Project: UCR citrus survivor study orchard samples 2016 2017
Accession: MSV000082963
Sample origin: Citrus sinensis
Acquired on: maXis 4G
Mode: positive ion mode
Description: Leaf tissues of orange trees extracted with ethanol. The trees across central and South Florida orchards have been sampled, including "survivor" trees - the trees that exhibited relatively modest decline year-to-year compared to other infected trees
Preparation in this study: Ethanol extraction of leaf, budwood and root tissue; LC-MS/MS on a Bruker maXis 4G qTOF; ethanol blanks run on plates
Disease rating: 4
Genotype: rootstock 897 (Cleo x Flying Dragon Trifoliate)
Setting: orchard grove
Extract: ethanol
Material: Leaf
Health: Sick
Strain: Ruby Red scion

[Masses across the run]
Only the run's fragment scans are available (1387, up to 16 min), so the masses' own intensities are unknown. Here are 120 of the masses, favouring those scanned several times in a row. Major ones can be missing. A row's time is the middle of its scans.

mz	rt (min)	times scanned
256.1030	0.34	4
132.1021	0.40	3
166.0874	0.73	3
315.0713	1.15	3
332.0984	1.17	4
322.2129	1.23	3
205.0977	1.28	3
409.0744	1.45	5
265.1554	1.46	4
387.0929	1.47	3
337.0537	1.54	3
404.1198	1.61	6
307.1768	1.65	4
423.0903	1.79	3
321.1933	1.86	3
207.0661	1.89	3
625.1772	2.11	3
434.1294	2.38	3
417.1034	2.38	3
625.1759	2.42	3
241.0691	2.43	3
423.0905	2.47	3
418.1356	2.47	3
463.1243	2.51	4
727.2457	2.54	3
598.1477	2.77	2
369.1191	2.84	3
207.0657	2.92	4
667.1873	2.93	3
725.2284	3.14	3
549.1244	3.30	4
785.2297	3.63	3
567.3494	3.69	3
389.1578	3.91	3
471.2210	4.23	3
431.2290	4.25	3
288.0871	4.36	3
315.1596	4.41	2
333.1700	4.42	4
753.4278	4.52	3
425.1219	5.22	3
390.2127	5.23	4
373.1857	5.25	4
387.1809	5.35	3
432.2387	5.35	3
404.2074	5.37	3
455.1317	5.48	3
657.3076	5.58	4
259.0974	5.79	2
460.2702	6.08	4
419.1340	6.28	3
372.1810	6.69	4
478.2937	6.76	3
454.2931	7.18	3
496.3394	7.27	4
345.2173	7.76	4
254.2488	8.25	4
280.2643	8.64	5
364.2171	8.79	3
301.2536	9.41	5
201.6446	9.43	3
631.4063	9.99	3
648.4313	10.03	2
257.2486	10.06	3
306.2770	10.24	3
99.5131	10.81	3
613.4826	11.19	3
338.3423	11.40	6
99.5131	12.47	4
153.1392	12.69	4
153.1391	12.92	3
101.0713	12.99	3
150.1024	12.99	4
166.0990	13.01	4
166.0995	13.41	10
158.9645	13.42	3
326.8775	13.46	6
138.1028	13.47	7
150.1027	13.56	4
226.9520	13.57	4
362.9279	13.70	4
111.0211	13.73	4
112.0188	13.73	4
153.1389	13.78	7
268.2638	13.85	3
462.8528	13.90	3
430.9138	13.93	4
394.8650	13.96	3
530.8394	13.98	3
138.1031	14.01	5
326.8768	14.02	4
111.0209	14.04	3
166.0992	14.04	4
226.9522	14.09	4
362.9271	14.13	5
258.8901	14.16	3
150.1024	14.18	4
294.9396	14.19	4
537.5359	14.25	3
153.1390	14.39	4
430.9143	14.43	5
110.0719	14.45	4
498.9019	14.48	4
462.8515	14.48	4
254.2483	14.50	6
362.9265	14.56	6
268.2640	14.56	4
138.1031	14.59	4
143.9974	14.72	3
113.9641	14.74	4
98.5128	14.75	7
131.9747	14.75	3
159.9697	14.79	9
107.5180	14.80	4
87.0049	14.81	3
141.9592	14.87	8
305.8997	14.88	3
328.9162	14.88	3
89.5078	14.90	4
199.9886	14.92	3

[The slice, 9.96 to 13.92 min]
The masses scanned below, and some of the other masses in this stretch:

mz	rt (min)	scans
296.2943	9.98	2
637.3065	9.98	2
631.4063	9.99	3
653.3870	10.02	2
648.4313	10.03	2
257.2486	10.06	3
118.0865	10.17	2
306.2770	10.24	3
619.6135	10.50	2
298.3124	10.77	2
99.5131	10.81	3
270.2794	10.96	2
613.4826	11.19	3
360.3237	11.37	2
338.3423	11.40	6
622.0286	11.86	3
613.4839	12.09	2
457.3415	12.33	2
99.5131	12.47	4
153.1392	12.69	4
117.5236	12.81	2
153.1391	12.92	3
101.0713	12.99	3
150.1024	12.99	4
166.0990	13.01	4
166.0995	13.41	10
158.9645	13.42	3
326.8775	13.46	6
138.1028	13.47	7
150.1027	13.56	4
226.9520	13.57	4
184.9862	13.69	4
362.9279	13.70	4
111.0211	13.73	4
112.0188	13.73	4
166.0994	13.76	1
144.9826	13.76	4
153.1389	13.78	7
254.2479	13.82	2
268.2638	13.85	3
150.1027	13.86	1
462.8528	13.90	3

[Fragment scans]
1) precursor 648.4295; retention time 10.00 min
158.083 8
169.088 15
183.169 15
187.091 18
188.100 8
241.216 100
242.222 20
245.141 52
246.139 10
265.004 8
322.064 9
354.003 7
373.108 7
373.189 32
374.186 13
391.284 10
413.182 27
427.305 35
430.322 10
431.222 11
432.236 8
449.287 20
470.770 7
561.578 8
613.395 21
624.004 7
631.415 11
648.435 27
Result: The ion is C33H62NO11+. Another ion of the same compound would help confirm this.

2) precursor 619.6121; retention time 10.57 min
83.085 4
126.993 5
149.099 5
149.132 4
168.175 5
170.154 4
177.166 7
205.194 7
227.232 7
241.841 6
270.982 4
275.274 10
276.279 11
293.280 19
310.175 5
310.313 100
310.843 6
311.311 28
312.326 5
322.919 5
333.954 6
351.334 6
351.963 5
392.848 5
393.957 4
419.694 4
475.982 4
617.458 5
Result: The ion is C40H79N2O2+. A better scan would help confirm this.

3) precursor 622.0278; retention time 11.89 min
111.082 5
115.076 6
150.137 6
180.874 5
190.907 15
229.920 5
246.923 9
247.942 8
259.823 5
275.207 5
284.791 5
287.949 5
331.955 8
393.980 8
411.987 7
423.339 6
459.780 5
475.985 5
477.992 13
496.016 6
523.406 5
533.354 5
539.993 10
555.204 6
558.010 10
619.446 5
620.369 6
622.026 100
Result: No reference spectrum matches. No confident formula. Mass differences fit CH2O2 + H2O to 558.010. Small ions: 115.076 C6H11O2+, 111.082 C7H11O+.

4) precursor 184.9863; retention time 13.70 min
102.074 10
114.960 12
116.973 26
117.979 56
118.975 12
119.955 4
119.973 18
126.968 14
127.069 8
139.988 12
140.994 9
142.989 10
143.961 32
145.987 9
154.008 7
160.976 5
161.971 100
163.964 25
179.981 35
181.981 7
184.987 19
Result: Likely inorganic or metal-containing ion.

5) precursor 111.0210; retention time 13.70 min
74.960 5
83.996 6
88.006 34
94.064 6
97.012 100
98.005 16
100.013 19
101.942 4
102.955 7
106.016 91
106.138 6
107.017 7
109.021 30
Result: Best ion formula, uncertain: C2H8O3P+. A better scan would help confirm this. Much of the strong signal is not assigned to this ion.

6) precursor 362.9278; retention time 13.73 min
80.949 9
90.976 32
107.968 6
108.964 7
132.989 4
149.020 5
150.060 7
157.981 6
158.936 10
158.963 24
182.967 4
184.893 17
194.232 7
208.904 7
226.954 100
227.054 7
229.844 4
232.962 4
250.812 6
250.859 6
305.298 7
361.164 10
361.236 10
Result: Likely salt cluster ion. A better scan would help confirm this.

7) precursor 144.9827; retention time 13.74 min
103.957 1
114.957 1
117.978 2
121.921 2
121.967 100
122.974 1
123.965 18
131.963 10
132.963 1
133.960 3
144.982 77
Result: Likely inorganic or metal-containing ion.

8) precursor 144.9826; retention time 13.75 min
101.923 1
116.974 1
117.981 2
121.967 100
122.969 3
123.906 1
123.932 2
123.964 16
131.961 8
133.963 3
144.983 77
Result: Likely inorganic or metal-containing ion.

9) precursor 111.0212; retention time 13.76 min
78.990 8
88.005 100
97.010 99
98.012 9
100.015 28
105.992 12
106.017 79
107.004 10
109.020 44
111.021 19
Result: Best ion formula, uncertain: C2H8O3P+. A better scan would help confirm this. Much of the strong signal is not assigned to this ion.

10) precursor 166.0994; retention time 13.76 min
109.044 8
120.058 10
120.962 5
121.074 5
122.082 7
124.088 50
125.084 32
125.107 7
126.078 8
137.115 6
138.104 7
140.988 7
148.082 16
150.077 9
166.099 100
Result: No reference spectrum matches. No confident formula. Mass differences fit CO to 138.104, C2H2O to 124.088, C2H6O to 120.058.

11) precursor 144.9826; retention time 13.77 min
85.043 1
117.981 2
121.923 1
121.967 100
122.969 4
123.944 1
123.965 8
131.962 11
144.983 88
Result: Likely inorganic or metal-containing ion.

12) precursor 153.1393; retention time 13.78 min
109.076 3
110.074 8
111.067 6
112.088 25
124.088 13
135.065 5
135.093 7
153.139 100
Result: Best ion formula, uncertain: C9H17N2+. A better scan would help confirm this.

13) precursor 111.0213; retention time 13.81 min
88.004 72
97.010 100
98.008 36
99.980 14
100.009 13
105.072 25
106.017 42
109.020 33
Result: Best ion formula, uncertain: C2H8O3P+. A better scan would help confirm this. Much of the strong signal is not assigned to this ion.

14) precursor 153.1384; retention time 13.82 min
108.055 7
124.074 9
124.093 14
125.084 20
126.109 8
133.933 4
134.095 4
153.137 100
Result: Best ion formula, uncertain: C9H17N2+. A better scan would help confirm this.

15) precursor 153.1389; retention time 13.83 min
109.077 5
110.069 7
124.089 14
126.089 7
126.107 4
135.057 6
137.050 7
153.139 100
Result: Best ion formula, uncertain: C9H17N2+. A better scan would help confirm this.

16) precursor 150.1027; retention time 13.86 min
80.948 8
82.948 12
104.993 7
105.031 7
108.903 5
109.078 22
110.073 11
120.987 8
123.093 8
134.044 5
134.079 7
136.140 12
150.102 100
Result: The ion is C8H12N3+. A better scan would help confirm this.

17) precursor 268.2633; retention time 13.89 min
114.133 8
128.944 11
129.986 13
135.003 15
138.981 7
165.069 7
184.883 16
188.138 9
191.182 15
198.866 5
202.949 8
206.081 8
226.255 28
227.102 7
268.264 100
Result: Best ion formula, uncertain: C17H34NO+. A better scan would help confirm this.

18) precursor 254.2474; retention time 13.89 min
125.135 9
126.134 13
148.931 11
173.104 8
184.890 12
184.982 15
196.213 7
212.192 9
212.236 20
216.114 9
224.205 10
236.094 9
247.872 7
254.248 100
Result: Best ion formula, uncertain: C16H32NO+. A better scan would help confirm this.

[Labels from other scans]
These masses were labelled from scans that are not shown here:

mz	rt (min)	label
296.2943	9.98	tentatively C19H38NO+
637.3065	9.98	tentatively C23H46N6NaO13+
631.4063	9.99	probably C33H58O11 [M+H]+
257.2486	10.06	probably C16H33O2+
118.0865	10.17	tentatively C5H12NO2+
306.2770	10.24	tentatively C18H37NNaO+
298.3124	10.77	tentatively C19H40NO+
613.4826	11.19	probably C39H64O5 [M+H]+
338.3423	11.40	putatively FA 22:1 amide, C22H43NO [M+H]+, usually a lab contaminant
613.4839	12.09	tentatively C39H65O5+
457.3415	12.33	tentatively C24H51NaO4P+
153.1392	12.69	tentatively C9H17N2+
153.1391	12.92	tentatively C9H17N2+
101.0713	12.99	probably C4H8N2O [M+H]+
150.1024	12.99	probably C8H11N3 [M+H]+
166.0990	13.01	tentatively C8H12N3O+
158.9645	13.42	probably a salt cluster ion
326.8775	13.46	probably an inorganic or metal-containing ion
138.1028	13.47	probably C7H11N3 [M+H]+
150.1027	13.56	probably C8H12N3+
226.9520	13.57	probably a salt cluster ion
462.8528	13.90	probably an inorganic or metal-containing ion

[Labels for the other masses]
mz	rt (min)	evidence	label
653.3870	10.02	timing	probably [M+Na]+ of the molecule that gives 631.4063 (C33H58O11)
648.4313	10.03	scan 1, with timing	probably [M+NH4]+ of the molecule that gives 631.4063 (C33H58O11)
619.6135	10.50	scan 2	probably C40H79N2O2+
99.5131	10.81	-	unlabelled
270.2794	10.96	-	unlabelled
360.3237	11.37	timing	probably [M+Na]+ of the molecule that gives 338.3423 (putatively FA 22:1 amide), usually a lab contaminant
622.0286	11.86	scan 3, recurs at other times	unlabelled (perhaps background, or a peak's tail)
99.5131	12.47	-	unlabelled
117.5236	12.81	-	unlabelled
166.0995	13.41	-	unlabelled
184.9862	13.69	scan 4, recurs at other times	probably an inorganic or metal-containing ion (perhaps background, or a peak's tail)
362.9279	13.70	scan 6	probably a salt cluster ion
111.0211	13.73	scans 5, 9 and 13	tentatively C2H8O3P+ (the spectrum may be mixed)
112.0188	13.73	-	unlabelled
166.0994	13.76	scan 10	unlabelled
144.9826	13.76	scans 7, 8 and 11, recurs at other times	probably an inorganic or metal-containing ion (perhaps background, or a peak's tail)
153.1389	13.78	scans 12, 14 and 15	tentatively C9H17N2+
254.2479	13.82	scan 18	tentatively C16H32NO+
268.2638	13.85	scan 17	tentatively C17H34NO+
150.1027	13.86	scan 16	probably C8H12N3+

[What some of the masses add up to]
- At 9.99 min, 3 masses probably come from one molecule, C33H58O11: 631.4063 [M+H]+, 653.3870 [M+Na]+ and 648.4313 [M+NH4]+.
- At 11.40 min, 2 masses probably come from one molecule, putatively FA 22:1 amide (C22H43NO), usually a lab contaminant: 338.3423 [M+H]+ and 360.3237 [M+Na]+.